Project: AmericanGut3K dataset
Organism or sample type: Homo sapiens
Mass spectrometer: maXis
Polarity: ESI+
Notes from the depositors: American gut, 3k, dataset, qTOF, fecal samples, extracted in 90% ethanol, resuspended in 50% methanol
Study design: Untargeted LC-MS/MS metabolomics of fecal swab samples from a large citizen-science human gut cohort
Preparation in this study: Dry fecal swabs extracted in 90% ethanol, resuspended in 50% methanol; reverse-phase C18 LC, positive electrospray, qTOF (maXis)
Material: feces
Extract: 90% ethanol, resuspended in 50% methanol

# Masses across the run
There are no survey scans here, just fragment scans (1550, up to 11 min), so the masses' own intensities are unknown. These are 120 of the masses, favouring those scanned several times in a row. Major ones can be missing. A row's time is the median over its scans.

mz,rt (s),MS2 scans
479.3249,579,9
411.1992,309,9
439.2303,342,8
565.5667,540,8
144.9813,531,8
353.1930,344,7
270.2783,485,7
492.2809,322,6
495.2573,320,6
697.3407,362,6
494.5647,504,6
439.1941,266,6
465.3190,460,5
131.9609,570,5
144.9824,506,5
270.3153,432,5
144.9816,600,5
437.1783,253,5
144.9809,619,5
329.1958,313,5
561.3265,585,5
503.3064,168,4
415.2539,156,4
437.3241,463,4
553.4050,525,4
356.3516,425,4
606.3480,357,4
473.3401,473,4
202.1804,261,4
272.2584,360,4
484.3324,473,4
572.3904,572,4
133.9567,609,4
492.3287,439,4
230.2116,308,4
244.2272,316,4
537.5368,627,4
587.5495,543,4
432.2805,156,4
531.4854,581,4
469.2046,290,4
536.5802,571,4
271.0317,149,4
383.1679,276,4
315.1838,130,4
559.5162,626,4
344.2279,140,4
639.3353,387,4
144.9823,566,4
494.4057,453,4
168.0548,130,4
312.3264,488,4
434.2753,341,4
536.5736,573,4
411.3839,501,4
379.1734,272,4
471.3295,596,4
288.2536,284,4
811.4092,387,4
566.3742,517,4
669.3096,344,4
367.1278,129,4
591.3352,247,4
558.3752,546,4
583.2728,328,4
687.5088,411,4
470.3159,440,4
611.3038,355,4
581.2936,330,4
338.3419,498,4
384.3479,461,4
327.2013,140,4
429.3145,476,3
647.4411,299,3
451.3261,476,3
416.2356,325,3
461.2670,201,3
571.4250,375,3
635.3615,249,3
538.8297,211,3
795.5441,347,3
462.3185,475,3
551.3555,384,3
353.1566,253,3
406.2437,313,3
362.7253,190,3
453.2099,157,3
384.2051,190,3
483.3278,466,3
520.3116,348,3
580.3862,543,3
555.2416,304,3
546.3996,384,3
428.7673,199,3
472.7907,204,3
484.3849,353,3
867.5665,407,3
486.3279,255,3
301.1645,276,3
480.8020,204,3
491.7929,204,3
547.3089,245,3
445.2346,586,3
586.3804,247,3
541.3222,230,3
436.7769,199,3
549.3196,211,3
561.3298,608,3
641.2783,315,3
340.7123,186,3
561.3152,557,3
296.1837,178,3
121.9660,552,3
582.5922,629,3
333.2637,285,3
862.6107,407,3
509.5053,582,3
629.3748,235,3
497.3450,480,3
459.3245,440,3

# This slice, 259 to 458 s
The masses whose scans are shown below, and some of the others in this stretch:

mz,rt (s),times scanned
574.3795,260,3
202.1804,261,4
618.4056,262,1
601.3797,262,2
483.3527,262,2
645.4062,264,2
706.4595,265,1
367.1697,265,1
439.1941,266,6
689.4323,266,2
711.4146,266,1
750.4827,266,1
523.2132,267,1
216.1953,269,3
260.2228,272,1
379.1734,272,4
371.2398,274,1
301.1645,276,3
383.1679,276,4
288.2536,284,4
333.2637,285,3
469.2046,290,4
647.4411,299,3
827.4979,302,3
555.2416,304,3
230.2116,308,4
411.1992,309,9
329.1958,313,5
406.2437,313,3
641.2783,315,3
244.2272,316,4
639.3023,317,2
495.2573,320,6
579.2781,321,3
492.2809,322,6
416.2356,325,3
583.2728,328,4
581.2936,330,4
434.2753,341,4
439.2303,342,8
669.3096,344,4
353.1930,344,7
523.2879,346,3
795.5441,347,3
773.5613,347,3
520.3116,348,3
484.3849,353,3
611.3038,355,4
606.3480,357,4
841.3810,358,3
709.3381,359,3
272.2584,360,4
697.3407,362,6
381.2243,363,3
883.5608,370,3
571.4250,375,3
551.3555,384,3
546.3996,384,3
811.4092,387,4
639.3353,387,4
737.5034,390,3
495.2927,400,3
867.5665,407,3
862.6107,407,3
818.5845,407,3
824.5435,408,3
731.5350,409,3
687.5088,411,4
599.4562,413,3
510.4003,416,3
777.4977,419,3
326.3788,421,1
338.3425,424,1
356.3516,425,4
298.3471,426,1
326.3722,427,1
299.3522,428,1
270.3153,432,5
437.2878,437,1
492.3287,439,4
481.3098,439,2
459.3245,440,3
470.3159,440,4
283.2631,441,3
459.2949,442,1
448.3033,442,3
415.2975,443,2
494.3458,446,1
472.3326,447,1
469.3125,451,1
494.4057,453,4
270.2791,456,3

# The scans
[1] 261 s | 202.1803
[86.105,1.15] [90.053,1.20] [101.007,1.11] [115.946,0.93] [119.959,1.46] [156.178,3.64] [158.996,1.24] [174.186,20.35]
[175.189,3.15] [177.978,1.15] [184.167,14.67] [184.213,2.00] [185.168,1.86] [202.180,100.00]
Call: Mass differences fit CO to 174.186. The ion is C11H24NO2+. A better scan would help confirm this.

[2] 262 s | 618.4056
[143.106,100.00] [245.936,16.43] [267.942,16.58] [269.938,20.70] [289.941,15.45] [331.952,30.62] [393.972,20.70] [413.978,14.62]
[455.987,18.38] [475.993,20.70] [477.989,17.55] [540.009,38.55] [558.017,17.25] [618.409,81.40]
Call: Ion C28H60NO13+, likely [M+NH4]+ of C28H56O13; structure open.

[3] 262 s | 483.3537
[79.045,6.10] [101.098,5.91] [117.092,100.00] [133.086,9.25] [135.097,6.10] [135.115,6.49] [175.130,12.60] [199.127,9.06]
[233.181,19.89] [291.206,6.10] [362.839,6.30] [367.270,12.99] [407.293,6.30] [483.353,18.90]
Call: The ion is C24H51O9+.

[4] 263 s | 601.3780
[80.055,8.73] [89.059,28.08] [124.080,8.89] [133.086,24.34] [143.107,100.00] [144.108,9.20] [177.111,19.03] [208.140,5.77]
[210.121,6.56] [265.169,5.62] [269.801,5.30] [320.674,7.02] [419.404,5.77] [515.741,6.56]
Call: Appears at about the same time as scan 2, and the two masses fit one molecule, C28H56O13, as [M+NH4]+ there and [M+H]+ here. That would make the ion C28H57O13+.

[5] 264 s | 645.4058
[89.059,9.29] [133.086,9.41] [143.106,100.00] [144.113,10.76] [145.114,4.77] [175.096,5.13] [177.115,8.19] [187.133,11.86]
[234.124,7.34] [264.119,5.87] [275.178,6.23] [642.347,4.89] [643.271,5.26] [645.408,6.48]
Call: Tentatively CCCCCC(=O)OCCOCCOCCOCCOCCOCCOCCOCCOCCOCCOCCOCCO (C30H60O14, [M+H]+).
Ranked candidates for C30H60O14 [M+H]+: CCCCCC(=O)OCCOCCOCCOCCOCCOCCOCCOCCOCCOCCOCCOCCO: 0.64; CC(C)C(C)C(=O)OCCOCCOCCOCCOCCOCCOCCOCCOCCOCCOCCOCCO (in silico): 0.03; not listed: 0.33

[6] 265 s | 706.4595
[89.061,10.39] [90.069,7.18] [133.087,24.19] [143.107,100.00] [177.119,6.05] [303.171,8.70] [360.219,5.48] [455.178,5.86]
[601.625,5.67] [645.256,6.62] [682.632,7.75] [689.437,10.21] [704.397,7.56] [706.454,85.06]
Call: Best ion formula, uncertain: C32H68NO15+. A better scan would help confirm this.

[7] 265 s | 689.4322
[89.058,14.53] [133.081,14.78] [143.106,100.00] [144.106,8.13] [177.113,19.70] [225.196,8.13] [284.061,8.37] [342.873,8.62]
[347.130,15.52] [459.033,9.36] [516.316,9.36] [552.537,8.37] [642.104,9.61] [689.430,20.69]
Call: Best ion formula, uncertain: C32H65O15+. Another ion of the same compound would help confirm this.

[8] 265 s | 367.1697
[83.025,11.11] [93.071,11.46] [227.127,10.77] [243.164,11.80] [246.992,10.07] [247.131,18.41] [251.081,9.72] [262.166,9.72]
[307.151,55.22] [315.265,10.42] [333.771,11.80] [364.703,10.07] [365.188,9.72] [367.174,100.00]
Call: Small ions: 83.025 C3H3N2O+. No formula scored well. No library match.

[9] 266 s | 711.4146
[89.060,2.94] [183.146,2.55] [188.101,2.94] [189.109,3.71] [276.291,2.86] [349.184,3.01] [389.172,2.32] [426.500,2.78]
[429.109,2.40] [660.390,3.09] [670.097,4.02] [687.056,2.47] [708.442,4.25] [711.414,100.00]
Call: Best ion formula, uncertain: C32H64NaO15+. Another ion of the same compound would help confirm this.

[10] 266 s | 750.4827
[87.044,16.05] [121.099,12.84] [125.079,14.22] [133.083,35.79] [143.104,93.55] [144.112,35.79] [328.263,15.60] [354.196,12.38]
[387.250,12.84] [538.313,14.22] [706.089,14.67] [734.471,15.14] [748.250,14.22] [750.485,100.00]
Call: Best ion formula, uncertain: C34H72NO16+. A better scan would help confirm this.

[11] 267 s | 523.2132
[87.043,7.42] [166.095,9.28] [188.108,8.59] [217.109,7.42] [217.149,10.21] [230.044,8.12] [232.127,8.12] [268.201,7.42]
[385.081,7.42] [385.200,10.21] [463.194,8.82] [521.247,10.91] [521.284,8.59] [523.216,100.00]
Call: Mass differences fit C2H4O2 to 463.194. Best ion formula, uncertain: C24H36NaO11+. A better scan would help confirm this.

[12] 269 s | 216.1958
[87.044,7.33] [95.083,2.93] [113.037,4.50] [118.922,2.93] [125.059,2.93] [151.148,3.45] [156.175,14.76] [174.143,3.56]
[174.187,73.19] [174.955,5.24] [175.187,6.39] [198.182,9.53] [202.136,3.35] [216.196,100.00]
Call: Mass differences fit C2H4O2 to 156.175. The ion is C12H26NO2+. A better scan would help confirm this.

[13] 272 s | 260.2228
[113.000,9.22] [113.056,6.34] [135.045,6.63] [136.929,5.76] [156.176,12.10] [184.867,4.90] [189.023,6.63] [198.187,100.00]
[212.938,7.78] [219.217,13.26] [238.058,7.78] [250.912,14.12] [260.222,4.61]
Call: Best ion formula, uncertain: C14H30NO3+. A better scan would help confirm this.

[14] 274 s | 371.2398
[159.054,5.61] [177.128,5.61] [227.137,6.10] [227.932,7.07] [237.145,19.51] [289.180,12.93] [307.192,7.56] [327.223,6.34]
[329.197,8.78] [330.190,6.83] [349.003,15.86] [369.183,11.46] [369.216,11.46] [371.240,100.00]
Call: Best ion formula, uncertain: C18H36NaO6+.

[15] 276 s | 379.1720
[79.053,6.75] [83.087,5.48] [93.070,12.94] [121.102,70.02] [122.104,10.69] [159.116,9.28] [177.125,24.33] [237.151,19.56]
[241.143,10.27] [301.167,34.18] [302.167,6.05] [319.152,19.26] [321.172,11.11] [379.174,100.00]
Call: Mass differences fit C2H4O2 to 319.152. Best ion formula, uncertain: C18H28NaO7+. A better scan would help confirm this.

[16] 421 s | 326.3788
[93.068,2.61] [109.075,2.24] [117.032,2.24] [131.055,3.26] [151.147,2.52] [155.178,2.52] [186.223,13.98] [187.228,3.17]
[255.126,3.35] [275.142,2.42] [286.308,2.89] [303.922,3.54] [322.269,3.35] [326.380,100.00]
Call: Best ion formula, uncertain: C22H48N+.

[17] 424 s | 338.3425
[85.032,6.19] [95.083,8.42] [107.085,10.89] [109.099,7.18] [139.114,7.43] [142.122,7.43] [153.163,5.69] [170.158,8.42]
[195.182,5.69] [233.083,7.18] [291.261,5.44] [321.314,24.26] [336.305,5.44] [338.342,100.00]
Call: Mass differences fit NH3 to 321.314. Ion C22H44NO+, likely [M+H]+ of C22H43NO; structure open.

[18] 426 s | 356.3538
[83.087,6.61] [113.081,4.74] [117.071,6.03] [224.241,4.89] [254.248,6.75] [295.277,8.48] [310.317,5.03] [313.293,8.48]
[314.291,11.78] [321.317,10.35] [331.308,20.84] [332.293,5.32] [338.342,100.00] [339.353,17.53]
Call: Mass differences fit H2O to 338.342, H2O + NH3 to 321.317. Assigned product ions: 338.342 C22H44NO+, 254.248 C16H32NO+. Ion C22H46NO2+, likely [M+H]+ of C22H45NO2; structure open.

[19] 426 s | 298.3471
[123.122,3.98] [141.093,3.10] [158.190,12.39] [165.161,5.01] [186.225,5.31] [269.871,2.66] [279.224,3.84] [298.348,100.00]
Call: The ion is C20H44N+.

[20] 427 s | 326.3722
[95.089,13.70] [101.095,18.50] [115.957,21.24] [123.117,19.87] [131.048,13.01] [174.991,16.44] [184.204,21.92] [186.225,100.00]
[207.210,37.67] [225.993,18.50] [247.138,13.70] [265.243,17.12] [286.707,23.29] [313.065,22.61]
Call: Small ions: 123.117 C9H15+. No formula scored well. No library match.

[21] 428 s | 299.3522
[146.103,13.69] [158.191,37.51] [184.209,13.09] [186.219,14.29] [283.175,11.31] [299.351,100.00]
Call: Best ion formula, uncertain: C20H44N+. The selected precursor is its M+1 isotope peak.

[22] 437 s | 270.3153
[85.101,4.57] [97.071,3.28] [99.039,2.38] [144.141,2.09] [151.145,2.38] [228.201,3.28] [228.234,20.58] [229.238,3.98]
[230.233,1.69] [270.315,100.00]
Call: Best ion formula, uncertain: C18H40N+.

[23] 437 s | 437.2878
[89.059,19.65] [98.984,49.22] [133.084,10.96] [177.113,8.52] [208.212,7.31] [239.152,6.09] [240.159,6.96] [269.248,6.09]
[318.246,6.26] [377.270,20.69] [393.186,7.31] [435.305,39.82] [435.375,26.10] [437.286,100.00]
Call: Best ion formula, uncertain: C23H42NaO6+. A better scan would help confirm this.

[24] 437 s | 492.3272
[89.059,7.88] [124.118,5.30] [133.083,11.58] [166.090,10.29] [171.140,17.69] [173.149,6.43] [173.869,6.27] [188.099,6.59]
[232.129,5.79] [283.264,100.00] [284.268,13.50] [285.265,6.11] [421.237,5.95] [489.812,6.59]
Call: Small ions: 89.059 C4H9O2+. No formula scored well. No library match.

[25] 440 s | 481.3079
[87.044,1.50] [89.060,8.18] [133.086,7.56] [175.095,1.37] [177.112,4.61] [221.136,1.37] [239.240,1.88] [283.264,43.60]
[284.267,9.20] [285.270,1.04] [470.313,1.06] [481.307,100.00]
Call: Small ions: 89.060 C4H9O2+. Often a marker: 89.060 (polyethylene glycol unit); isomers are possible. No formula scored well. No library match.

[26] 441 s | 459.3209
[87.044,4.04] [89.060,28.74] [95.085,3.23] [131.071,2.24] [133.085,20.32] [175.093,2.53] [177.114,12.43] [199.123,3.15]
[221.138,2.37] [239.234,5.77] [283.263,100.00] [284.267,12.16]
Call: Best ion formula, uncertain: C27H43N2O4+. A better scan would help confirm this.

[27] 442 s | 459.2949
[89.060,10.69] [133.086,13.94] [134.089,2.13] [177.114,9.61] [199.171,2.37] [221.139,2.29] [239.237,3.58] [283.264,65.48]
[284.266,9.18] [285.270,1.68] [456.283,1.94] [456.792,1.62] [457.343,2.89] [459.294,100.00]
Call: Mass differences fit C6H8O6 to 283.264. Best ion formula, uncertain: C24H43O8+. A better scan would help confirm this.

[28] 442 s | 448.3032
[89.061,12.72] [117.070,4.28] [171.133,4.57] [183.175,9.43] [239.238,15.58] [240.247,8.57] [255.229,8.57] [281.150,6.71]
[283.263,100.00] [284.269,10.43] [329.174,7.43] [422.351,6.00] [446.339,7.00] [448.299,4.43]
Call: Best ion formula, uncertain: C26H42NO5+. A better scan would help confirm this.

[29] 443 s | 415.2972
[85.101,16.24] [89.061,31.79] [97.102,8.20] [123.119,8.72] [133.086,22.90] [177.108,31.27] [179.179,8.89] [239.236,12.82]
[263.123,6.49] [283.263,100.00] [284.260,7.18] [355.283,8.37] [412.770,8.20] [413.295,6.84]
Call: Small ions: 97.102 C7H13+, 85.101 C6H13+. No formula scored well. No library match.

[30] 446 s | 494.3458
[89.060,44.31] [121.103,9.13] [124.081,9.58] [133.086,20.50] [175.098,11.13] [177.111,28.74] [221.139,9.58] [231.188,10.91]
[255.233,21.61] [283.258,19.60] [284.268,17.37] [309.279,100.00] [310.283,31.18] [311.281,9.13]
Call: Best ion formula, uncertain: C28H48NO6+. A better scan would help confirm this.

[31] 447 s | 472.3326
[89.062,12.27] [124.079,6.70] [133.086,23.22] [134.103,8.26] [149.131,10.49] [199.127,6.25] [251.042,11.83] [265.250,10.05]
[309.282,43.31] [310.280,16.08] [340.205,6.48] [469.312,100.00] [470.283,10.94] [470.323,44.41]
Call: Mass differences fit C6H10O5 to 310.280. No formula scored well. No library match.

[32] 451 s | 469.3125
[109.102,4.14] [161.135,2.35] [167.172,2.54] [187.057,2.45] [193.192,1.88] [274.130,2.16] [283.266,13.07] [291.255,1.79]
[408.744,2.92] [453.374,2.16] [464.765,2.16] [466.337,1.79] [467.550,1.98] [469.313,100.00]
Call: Best ion formula, uncertain: C26H45O7+. A better scan would help confirm this.

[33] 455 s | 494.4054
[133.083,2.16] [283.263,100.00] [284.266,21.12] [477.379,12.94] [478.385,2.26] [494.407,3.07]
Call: Mass differences fit NH3 to 477.379. The ion is C26H56NO7+. Much of the strong signal is not assigned to this ion.

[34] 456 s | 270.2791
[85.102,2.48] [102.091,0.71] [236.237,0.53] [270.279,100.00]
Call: Fragments: 102.091 C5H12NO+, 85.102 C6H13+. Ion C17H36NO+, likely [M+H]+ of C17H35NO; structure open.
Ranked candidates: Capsi-amide, CC(=O)NCCCCCCCCCCCCC(C)C as [M+H]+: 0.26; 4-dodecyl-4-methylmorpholin-4-ium, CCCCCCCCCCCC[N+]1(C)CCOCC1 as [M]+: 0.10; not listed: 0.64

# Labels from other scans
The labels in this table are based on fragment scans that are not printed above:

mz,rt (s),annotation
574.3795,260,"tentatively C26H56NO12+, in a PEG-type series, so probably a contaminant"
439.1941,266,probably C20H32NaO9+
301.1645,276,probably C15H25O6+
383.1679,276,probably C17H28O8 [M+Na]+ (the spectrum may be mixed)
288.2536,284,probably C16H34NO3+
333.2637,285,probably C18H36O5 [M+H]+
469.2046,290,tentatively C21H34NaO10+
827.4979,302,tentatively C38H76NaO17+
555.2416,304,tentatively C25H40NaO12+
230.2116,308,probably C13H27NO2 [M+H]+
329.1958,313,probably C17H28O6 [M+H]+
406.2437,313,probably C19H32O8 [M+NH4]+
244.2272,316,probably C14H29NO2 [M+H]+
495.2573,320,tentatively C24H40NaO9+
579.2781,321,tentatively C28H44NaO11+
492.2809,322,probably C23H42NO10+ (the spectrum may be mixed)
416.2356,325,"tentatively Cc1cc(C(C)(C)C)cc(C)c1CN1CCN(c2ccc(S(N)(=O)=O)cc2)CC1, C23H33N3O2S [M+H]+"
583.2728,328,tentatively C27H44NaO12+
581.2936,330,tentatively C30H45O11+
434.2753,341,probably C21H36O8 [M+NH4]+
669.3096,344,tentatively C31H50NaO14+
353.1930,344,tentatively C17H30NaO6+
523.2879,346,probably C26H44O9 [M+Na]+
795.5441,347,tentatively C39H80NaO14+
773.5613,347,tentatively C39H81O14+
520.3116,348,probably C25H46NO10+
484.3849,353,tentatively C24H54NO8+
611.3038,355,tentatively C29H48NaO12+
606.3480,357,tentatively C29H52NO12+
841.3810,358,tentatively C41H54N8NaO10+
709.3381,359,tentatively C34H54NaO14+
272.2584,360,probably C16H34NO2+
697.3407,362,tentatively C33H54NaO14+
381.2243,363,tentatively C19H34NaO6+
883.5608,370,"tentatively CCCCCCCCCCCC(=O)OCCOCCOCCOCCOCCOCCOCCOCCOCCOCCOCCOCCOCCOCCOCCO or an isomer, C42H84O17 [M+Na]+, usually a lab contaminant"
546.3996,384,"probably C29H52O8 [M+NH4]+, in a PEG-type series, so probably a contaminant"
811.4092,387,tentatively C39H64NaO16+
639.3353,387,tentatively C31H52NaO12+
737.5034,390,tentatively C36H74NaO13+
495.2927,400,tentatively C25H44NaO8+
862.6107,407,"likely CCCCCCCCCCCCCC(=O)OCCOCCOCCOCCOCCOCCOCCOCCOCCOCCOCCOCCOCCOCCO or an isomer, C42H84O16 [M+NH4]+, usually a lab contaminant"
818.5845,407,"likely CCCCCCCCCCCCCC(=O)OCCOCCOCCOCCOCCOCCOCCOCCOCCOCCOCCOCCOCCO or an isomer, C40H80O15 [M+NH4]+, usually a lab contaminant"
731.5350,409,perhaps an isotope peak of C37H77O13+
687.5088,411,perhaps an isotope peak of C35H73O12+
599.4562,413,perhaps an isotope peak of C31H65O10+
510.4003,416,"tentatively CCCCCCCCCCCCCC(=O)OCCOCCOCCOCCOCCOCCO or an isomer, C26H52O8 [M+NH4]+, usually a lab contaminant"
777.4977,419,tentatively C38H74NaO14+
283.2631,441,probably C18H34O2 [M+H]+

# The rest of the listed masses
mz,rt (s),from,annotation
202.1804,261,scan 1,probably C11H24NO2+
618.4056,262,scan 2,"probably C28H56O13 [M+NH4]+, in a PEG-type series, so probably a contaminant"
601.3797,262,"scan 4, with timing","probably [M+H]+ of the molecule that gives 618.4056 (C28H56O13), in a PEG-type series, so probably a contaminant"
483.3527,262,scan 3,probably C24H51O9+
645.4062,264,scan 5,"tentatively CCCCCC(=O)OCCOCCOCCOCCOCCOCCOCCOCCOCCOCCOCCOCCO, C30H60O14 [M+H]+, usually a lab contaminant"
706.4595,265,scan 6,"tentatively C32H68NO15+, in a PEG-type series, so probably a contaminant"
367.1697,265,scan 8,no label
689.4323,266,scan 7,tentatively C32H65O15+
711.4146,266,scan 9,tentatively C32H64NaO15+
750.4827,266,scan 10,"tentatively C34H72NO16+, in a PEG-type series, so probably a contaminant"
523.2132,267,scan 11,tentatively C24H36NaO11+
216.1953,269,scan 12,probably C12H26NO2+
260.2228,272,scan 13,tentatively C14H30NO3+
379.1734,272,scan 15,tentatively C18H28NaO7+
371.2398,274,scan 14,tentatively C18H36NaO6+
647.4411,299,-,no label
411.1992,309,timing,probably [M+Na]+ of the molecule that gives 406.2437 (C19H32O8)
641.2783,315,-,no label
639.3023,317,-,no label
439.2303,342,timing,probably [M+Na]+ of the molecule that gives 434.2753 (C21H36O8)
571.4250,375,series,"likely a PEG-type polymer or detergent, one of a series 44.026 Da apart in neutral mass"
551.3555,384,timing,"probably [M+Na]+ of the molecule that gives 546.3996 (C29H52O8), in a PEG-type series, so probably a contaminant"
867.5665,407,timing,"probably [M+Na]+ of the molecule that gives 862.6107 (C42H84O16), usually a lab contaminant"
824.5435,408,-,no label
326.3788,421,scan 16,tentatively C22H48N+
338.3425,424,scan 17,probably C22H43NO [M+H]+
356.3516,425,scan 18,probably C22H45NO2 [M+H]+
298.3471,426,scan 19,probably C20H44N+
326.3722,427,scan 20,no label
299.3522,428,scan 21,perhaps an isotope peak of C20H44N+
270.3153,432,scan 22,tentatively C18H40N+
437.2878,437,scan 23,tentatively C23H42NaO6+
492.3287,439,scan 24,no label
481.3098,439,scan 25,no label
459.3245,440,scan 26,tentatively C27H43N2O4+
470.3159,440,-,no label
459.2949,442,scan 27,tentatively C24H43O8+
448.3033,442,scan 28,tentatively C26H42NO5+
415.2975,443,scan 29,no label
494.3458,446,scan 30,tentatively C28H48NO6+
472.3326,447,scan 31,no label
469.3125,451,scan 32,tentatively C26H45O7+
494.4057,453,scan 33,probably C26H56NO7+ (the spectrum may be mixed)
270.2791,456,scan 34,probably C17H35NO [M+H]+

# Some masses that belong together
- At 262 s, 2 masses probably come from one molecule, C28H56O13, in a PEG-type series, so probably a contaminant: 618.4056 [M+NH4]+ and 601.3797 [M+H]+.
- At 313 s, 2 masses probably come from one molecule, C19H32O8: 406.2437 [M+NH4]+ and 411.1992 [M+Na]+.
- At 341 s, 2 masses probably come from one molecule, C21H36O8: 434.2753 [M+NH4]+ and 439.2303 [M+Na]+.
- At 384 s, 2 masses probably come from one molecule, C29H52O8, in a PEG-type series, so probably a contaminant: 546.3996 [M+NH4]+ and 551.3555 [M+Na]+.
- At 407 s, 2 masses probably come from one molecule, likely CCCCCCCCCCCCCC(=O)OCCOCCOCCOCCOCCOCCOCCOCCOCCOCCOCCOCCOCCOCCO or an isomer (C42H84O16), usually a lab contaminant: 862.6107 [M+NH4]+ and 867.5665 [M+Na]+.